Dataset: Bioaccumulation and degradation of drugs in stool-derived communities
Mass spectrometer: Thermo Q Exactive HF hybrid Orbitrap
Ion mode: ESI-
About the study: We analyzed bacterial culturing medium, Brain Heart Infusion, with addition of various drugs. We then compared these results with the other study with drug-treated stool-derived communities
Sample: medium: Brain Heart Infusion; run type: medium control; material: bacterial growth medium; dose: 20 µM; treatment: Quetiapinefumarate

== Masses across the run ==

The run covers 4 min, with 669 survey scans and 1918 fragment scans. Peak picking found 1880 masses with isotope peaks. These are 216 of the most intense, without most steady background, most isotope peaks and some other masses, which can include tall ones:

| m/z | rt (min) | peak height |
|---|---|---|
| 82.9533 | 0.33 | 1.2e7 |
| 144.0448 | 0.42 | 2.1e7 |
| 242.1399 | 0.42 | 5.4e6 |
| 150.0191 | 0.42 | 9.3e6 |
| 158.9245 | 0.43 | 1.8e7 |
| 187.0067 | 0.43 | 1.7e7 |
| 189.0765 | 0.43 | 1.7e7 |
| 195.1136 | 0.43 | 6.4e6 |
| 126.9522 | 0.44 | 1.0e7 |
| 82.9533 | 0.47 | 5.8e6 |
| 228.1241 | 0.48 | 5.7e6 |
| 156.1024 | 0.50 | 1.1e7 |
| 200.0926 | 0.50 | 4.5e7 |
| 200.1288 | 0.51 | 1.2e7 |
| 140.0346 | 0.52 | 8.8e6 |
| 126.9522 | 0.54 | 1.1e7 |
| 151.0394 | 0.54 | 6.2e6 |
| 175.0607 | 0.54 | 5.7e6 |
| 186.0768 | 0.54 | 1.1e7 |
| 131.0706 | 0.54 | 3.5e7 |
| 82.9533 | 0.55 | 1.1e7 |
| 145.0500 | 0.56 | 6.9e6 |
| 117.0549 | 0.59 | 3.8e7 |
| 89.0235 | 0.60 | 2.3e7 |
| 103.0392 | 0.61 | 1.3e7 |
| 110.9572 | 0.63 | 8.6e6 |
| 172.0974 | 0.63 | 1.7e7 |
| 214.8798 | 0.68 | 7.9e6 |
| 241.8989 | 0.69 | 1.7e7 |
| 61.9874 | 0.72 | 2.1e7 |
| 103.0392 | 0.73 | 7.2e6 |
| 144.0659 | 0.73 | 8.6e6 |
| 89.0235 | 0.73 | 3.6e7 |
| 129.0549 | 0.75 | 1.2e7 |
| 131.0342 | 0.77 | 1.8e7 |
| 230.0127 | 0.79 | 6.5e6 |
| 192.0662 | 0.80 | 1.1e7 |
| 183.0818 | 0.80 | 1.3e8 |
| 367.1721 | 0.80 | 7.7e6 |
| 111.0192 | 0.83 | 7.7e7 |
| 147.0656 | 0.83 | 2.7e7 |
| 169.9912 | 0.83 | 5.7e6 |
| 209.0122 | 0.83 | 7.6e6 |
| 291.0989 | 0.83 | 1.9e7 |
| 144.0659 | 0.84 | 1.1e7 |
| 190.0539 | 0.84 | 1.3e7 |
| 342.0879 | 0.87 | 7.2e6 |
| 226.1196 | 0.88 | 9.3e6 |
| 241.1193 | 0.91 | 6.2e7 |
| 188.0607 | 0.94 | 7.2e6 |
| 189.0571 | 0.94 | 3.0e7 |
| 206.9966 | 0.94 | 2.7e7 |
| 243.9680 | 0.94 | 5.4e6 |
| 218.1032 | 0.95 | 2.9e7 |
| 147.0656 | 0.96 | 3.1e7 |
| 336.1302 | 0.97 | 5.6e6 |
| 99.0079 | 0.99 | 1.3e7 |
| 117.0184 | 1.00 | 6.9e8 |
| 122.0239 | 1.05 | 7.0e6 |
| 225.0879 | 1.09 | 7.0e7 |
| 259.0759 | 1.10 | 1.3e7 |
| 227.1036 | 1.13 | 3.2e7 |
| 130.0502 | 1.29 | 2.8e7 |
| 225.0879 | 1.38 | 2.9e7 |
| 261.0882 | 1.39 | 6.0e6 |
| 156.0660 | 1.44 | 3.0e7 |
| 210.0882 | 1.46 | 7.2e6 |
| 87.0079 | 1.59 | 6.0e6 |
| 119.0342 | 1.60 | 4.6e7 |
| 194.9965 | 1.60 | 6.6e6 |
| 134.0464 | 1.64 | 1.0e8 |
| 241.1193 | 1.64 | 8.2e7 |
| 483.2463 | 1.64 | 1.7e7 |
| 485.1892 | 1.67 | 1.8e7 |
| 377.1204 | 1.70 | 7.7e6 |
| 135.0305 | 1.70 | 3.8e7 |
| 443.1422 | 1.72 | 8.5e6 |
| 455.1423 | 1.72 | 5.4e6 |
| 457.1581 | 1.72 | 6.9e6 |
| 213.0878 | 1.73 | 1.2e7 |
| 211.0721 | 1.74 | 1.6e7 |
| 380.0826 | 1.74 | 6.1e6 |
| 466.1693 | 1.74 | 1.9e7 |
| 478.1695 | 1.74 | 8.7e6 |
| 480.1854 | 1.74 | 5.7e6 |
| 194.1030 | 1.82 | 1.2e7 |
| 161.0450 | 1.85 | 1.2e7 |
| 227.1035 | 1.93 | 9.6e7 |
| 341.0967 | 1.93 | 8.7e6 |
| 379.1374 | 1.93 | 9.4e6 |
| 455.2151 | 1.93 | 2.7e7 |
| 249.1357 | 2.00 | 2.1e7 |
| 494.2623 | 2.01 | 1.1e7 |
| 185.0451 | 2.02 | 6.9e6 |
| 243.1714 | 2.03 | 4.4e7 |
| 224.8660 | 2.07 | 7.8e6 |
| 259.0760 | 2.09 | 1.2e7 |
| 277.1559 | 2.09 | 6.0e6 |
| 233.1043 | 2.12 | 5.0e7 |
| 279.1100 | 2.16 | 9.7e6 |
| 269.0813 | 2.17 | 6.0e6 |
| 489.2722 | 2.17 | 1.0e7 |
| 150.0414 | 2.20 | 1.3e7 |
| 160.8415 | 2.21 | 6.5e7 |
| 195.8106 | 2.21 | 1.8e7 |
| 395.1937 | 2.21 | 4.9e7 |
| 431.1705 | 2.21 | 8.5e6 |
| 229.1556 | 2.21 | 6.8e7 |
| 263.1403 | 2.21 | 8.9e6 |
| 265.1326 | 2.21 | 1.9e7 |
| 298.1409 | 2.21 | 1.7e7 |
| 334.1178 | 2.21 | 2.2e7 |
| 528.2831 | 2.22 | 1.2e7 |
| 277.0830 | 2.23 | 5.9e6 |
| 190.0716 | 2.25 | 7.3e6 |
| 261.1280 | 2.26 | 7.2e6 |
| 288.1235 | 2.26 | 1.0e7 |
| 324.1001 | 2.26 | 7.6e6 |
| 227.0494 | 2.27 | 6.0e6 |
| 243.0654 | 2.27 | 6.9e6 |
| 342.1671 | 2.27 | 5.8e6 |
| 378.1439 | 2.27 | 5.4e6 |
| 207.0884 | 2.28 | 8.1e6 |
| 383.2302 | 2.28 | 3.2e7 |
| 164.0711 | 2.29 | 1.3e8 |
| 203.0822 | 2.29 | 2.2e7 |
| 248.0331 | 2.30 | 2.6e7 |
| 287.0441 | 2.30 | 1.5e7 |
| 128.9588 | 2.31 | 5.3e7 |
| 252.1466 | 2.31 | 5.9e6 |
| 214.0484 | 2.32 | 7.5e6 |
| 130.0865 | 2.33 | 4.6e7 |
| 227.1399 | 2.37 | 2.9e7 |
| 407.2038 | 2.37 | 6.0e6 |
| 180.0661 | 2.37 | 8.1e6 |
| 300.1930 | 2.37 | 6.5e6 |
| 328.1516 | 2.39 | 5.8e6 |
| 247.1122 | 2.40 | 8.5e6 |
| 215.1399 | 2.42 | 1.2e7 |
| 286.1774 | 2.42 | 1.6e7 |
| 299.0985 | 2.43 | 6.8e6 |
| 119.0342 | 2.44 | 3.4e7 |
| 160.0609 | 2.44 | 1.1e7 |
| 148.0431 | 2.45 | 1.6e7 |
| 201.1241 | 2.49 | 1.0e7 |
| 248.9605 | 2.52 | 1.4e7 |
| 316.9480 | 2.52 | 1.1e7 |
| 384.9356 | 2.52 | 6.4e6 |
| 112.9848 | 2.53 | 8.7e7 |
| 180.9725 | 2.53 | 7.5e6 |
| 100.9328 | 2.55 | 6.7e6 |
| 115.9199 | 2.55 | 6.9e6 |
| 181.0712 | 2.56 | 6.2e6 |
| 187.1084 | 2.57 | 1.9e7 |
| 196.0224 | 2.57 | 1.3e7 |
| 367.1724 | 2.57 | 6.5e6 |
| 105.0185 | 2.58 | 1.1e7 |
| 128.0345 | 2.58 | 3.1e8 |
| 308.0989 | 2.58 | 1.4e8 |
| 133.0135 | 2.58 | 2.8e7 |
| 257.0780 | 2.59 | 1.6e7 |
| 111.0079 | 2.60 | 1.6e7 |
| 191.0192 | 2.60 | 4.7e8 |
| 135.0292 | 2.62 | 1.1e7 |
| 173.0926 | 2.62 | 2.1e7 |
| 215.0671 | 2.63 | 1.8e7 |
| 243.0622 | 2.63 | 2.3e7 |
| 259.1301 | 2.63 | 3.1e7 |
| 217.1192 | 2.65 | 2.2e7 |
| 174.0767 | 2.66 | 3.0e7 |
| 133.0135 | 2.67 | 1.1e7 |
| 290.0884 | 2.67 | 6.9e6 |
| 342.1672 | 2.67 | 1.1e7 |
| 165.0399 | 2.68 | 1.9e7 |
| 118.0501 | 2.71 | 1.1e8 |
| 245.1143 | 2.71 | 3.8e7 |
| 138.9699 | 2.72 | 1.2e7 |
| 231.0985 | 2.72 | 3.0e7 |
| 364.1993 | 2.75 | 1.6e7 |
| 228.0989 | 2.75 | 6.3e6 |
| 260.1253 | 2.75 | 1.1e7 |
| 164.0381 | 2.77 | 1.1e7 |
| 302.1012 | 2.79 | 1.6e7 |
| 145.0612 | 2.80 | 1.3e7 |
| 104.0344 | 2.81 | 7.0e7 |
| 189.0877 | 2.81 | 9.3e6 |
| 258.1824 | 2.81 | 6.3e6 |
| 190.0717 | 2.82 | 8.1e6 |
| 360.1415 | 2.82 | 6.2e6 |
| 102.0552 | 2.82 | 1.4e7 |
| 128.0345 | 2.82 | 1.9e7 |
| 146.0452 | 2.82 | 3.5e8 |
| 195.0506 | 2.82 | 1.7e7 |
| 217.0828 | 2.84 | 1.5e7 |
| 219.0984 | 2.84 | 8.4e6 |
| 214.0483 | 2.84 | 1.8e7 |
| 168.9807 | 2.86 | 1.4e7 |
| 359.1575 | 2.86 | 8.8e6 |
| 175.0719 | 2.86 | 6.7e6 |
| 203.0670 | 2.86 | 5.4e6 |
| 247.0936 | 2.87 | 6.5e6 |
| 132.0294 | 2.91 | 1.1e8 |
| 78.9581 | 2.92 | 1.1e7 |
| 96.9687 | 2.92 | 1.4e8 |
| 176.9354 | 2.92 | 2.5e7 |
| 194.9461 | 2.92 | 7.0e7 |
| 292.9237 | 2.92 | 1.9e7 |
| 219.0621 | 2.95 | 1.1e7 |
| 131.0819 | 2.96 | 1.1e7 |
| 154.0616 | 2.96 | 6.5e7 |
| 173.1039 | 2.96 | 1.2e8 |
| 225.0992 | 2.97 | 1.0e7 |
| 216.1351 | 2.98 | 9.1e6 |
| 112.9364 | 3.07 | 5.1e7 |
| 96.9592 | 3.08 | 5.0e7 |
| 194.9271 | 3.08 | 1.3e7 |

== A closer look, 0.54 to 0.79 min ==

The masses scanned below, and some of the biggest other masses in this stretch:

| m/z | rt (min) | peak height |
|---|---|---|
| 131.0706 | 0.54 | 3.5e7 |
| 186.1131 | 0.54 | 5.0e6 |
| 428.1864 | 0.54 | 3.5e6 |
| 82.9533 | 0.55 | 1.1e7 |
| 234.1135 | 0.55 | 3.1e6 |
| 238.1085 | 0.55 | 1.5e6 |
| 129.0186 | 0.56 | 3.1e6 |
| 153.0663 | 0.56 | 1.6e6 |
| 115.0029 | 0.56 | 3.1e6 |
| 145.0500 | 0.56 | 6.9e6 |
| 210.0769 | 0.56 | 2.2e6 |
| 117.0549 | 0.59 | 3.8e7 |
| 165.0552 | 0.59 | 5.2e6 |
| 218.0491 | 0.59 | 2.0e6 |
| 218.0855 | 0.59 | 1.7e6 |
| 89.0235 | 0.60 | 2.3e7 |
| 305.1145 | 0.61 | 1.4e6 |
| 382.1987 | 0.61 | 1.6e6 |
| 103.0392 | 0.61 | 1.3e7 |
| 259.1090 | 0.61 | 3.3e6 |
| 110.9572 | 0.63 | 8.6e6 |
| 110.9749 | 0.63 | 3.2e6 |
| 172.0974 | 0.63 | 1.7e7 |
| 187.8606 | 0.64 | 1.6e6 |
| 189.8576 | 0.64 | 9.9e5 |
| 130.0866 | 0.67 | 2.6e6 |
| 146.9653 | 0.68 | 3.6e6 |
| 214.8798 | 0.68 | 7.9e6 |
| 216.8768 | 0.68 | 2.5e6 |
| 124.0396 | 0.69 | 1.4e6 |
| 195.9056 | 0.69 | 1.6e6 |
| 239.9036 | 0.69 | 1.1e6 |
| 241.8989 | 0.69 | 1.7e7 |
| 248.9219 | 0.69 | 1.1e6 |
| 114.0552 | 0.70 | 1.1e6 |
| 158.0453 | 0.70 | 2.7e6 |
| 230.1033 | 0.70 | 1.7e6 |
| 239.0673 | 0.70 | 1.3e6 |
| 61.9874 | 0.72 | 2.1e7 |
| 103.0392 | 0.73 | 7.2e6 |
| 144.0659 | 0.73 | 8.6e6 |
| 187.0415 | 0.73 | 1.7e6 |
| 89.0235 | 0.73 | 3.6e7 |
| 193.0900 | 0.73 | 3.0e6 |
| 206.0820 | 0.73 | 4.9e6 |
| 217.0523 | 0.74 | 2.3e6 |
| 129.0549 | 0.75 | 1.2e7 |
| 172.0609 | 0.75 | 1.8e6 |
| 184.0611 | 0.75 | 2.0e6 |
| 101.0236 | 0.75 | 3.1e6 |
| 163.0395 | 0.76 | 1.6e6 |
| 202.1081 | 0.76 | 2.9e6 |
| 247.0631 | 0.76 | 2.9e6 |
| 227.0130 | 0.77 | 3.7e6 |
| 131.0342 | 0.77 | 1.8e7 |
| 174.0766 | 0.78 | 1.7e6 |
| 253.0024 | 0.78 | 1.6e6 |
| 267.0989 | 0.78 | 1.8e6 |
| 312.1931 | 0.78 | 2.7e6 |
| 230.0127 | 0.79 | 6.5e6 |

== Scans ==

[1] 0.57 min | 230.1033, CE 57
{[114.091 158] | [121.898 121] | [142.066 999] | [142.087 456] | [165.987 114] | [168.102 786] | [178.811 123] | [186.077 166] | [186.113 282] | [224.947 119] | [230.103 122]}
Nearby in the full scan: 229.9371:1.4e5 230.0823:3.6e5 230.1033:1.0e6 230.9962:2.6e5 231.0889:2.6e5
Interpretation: Likely formula C10H17NO5 ([M-H]-, ion C10H16NO5-). Estimated probability 0.73.
Assigned peaks: 114.091: C6H12NO-; 142.087: C7H12NO2- loss of C3H4O3; 168.102: C9H14NO2- loss of CH2O3; 186.077: C8H12NO4- loss of C2H4O; 186.113: C9H16NO3- loss of CO2; 230.103: precursor

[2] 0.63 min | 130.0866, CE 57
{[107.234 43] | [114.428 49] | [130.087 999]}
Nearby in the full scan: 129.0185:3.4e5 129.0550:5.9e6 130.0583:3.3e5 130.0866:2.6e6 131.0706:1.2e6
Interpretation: The ion is C6H12NO2-. May be an in-source fragment.

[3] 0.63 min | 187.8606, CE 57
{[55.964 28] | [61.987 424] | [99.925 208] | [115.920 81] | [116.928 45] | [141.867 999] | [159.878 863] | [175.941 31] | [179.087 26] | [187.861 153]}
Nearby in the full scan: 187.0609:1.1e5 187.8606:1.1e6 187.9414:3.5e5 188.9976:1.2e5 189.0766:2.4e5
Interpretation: Reads as inorganic or metal-containing ion. Estimated probability 0.80.

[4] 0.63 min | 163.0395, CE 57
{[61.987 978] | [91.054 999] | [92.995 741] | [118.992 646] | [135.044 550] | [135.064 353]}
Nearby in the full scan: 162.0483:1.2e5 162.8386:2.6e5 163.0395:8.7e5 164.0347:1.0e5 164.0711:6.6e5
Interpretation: The ion is C9H7O3-.

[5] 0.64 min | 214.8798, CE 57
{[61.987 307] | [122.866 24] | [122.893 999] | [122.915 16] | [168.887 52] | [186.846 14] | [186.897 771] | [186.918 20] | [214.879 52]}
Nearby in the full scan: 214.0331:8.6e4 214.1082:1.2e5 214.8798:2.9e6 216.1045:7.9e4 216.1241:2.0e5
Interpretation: Reads as inorganic or metal-containing ion. Estimated probability 0.80.

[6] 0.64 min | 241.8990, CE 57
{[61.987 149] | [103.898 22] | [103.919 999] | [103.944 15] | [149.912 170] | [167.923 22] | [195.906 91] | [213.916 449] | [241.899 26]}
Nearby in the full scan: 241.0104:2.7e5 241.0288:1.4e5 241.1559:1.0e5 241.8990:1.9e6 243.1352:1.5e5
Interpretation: Reads as inorganic or metal-containing ion. Estimated probability 0.80.

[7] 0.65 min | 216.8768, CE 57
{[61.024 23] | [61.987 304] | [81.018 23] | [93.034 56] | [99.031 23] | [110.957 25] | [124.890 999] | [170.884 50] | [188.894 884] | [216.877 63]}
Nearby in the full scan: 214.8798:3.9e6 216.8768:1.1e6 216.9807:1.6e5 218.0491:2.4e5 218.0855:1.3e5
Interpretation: Reads as inorganic or metal-containing ion. Estimated probability 0.80.

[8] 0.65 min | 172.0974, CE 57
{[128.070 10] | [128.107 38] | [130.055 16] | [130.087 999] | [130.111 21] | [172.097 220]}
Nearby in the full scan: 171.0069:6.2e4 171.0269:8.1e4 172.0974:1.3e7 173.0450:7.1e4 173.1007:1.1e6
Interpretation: [M-H]- of C8H15NO3; a weak lead is N-acetyl-l-leucine, CC(=O)NC(CC(C)C)C(=O)O or something close to it. Estimated probability 0.51.
Assigned peaks: 130.087: C6H12NO2- loss of C2H2O; 172.097: precursor

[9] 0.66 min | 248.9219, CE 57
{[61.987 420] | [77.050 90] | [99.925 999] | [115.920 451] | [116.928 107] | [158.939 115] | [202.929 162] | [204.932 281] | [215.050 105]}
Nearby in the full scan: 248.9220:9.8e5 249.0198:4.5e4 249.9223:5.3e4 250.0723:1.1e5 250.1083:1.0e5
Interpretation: Reads as inorganic or metal-containing ion. Estimated probability 0.80.

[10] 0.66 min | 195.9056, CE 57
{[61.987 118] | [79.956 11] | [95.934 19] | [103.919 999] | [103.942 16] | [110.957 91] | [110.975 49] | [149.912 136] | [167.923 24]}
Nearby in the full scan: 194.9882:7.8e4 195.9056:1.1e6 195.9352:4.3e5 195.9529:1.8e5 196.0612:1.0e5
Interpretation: Reads as inorganic or metal-containing ion. Estimated probability 0.80.

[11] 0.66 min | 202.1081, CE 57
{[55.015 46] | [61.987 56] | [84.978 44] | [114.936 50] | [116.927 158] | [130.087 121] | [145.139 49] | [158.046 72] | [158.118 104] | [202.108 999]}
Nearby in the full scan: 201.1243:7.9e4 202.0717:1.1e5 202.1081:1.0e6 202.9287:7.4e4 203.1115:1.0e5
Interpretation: Tentative composition C9H16NO4-. This scan alone may not settle the call. Estimated probability 0.87.
Assigned peaks: 130.087: C6H12NO2- loss of C3H4O2; 158.046: C6H8NO4- loss of C3H8; 158.118: C8H16NO2- loss of CO2; 202.108: precursor

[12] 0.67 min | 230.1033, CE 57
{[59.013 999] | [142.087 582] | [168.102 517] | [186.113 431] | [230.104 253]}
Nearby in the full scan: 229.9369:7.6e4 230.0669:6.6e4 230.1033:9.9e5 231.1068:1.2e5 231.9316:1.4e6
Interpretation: Likely formula C10H17NO5 ([M-H]-, ion C10H16NO5-). Estimated probability 0.90.
Assigned peaks: 59.013: C2H3O2-; 142.087: C7H12NO2- loss of C3H4O3; 168.102: C9H14NO2- loss of CH2O3; 186.113: C9H16NO3- loss of CO2; 230.104: precursor

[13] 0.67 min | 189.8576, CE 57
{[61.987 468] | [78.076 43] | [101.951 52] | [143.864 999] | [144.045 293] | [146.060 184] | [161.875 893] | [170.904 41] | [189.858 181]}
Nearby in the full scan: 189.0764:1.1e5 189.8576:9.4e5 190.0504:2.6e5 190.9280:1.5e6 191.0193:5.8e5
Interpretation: Reads as inorganic or metal-containing ion. This scan alone may not settle the call. Estimated probability 0.78.

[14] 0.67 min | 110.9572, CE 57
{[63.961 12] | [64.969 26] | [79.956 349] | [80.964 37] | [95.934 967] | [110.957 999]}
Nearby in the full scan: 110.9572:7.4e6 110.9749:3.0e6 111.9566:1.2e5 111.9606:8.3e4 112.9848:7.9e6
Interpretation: [M-H]- of CH4O2S2; best candidate, uncertain: (sulfanylsulfonyl)methane, CS(=O)(=O)S. Estimated probability 0.53.
Structure candidates for CH4O2S2 [M-H]-, most likely first: (sulfanylsulfonyl)methane, CS(=O)(=O)S: 53%; sulfinosulfanylmethane, CSS(=O)O: 14%; none of these: 33%

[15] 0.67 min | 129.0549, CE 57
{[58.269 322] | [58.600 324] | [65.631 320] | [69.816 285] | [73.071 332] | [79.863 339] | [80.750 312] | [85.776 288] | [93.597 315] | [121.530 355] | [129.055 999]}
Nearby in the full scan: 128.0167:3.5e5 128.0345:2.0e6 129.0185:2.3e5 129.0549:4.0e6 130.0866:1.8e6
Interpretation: The ion is C6H9O3-. This scan alone may not settle the call. Some main peaks are unassigned, so the spectrum may be mixed.

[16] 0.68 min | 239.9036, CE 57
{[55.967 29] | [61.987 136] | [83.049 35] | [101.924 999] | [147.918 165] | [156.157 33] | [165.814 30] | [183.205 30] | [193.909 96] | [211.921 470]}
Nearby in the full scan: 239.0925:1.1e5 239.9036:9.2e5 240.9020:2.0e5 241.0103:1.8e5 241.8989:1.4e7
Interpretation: Reads as inorganic or metal-containing ion. Estimated probability 0.80.

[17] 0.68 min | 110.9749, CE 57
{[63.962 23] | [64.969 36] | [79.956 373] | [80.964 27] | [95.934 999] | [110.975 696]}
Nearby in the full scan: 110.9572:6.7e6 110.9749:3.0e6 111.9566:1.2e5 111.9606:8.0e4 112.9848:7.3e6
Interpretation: Reads as inorganic or metal-containing ion. Estimated probability 0.80. The spectrum may be mixed.

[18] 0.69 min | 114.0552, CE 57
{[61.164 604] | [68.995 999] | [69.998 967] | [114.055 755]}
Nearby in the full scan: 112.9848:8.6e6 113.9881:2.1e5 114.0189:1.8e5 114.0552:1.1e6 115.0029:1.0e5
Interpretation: Likely formula C5H9NO2 ([M-H]-, ion C5H8NO2-). Some main peaks are unassigned, so the spectrum may be mixed.

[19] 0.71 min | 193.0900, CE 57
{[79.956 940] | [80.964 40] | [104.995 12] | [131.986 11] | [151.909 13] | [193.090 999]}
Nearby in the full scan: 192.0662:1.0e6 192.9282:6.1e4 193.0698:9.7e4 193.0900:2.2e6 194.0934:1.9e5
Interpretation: Tentative composition C8H17O3S-. Estimated probability 0.61.
Assigned peaks: 80.964: HO3S-; 193.090: precursor

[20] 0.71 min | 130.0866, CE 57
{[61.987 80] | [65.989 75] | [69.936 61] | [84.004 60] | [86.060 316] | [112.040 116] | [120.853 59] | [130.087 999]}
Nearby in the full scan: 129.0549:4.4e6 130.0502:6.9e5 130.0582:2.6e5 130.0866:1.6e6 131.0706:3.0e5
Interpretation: Tentative composition C6H12NO2-.

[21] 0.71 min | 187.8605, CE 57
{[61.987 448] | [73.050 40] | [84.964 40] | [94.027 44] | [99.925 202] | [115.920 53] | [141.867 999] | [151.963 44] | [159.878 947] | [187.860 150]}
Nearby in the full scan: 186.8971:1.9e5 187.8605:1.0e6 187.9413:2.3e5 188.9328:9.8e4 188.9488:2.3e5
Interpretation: Reads as inorganic or metal-containing ion. Estimated probability 0.80.

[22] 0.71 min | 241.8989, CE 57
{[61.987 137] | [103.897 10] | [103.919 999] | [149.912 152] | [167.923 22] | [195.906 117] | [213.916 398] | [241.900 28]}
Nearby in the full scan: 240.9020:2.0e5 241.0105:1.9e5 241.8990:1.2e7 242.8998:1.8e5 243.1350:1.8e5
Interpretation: Reads as inorganic or metal-containing ion. Estimated probability 0.80.

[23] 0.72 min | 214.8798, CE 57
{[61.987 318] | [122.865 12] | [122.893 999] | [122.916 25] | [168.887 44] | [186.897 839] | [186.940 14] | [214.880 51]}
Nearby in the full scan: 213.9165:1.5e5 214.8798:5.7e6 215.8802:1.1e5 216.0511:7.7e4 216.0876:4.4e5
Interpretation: Reads as inorganic or metal-containing ion. Estimated probability 0.80.

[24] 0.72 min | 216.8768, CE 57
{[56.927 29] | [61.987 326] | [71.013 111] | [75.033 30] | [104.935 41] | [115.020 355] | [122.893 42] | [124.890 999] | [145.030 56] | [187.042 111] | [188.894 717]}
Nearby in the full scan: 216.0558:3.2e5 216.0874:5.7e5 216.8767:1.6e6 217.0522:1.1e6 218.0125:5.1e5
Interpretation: Reads as inorganic or metal-containing ion. Estimated probability 0.80.

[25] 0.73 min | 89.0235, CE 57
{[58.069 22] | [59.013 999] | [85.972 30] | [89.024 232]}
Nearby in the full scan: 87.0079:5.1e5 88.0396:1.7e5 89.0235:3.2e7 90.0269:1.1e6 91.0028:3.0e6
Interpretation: Tentative composition C3H5O3-. Estimated probability 0.54.
Assigned peaks: 59.013: C2H3O2- loss of CH2O; 89.024: precursor
Structure candidates for C3H6O3 [M-H]-, most likely first: 3-hydroxypropionic acid, O=C(O)CCO: 20%; Methoxyacetic acid, COCC(=O)O: 3%; none of these: 77%

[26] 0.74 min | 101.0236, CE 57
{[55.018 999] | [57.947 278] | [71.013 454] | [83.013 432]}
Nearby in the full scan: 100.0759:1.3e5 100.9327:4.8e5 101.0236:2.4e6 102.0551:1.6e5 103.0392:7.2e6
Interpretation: Tentative composition C4H5O3-. Estimated probability 0.87.
Assigned peaks: 55.018: C3H3O- loss of CH2O2; 71.013: C3H3O2- loss of CH2O; 83.013: C4H3O2- loss of H2O

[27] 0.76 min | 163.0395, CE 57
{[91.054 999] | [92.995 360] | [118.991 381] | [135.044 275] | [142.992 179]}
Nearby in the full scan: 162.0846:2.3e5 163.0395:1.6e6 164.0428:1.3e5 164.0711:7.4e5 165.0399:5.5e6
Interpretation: Likely formula C9H8O3 ([M-H]-, ion C9H7O3-). Estimated probability 0.78.
Assigned peaks: 91.054: C7H7- loss of C2O3; 135.044: C8H7O2- loss of CO
Structure candidates for C9H8O3 [M-H]-, most likely first: Phenylpyruvic acid, O=C(O)C(=O)Cc1ccccc1: 14%; 3-ethenyl-4-[(Z)-prop-1-enyl]furan-2,5-dione, C=CC1=C(C=CC)C(=O)OC1=O: 3%; none of these: 83%

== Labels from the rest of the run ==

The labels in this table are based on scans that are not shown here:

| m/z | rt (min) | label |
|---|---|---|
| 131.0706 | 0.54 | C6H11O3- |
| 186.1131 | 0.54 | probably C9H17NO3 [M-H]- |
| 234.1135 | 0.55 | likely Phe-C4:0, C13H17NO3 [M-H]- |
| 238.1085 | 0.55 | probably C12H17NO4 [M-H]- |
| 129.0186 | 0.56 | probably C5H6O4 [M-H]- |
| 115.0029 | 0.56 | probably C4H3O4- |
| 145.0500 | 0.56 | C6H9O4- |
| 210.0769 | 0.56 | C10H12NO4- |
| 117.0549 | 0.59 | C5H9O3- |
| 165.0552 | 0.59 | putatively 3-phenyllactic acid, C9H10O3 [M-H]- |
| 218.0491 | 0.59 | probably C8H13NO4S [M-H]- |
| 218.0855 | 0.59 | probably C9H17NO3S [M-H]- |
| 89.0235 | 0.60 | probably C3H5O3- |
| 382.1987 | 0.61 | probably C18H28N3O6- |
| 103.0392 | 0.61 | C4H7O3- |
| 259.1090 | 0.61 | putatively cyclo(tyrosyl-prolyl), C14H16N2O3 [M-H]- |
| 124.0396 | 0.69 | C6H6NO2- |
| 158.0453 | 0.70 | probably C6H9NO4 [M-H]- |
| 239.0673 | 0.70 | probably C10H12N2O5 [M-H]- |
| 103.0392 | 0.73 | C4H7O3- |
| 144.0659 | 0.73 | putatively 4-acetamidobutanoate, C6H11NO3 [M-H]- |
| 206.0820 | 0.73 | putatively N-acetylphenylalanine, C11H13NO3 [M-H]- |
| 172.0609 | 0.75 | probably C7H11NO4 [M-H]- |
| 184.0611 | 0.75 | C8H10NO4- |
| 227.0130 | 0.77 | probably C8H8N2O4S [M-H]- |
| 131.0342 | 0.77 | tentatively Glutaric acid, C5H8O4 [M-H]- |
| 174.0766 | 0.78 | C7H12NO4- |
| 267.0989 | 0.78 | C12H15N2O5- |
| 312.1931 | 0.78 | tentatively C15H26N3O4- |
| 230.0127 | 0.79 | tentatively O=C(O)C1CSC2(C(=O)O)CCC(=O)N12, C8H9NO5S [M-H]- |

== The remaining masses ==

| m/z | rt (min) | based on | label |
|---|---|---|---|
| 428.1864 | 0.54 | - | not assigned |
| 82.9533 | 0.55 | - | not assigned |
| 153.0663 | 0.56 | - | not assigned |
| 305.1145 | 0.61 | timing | probably [M+HCOO]- of the molecule that gives 259.1090 (putatively cyclo(tyrosyl-prolyl)) |
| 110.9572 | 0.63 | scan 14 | tentatively (sulfanylsulfonyl)methane, CH4O2S2 [M-H]- |
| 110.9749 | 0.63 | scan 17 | probably an inorganic or metal-containing ion |
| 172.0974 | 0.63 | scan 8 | tentatively N-acetyl-l-leucine or an isomer, C8H15NO3 [M-H]- |
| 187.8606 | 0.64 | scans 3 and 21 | probably an inorganic or metal-containing ion |
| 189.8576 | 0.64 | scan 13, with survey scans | probably an isotope peak of 187.8606 |
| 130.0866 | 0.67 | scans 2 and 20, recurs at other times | probably C6H12NO2- (perhaps background, or a peak's tail) |
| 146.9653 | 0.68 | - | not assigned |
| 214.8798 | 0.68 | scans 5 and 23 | probably an inorganic or metal-containing ion |
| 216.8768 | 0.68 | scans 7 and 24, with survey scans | probably an isotope peak of 214.8798 |
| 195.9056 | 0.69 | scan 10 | probably an inorganic or metal-containing ion |
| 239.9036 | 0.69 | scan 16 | probably an inorganic or metal-containing ion |
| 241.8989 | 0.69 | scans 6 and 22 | probably an inorganic or metal-containing ion |
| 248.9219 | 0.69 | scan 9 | probably an inorganic or metal-containing ion |
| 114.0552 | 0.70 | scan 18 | probably C5H9NO2 [M-H]- (the spectrum may be mixed) |
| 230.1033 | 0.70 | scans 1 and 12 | probably C10H17NO5 [M-H]- |
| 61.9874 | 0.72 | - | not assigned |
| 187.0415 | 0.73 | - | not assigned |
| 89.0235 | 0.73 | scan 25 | tentatively C3H5O3- |
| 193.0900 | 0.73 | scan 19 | tentatively C8H17O3S- |
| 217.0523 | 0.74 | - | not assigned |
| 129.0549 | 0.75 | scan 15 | probably C6H9O3- (the spectrum may be mixed) |
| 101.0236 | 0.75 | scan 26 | tentatively C4H5O3- |
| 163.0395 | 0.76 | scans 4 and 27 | probably C9H8O3 [M-H]- |
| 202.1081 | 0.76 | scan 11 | tentatively C9H16NO4- |
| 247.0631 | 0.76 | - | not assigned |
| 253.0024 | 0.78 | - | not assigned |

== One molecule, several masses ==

- At 0.61 min, 2 masses probably come from one molecule, putatively cyclo(tyrosyl-prolyl) (C14H16N2O3): 259.1090 [M-H]- and 305.1145 [M+HCOO]-.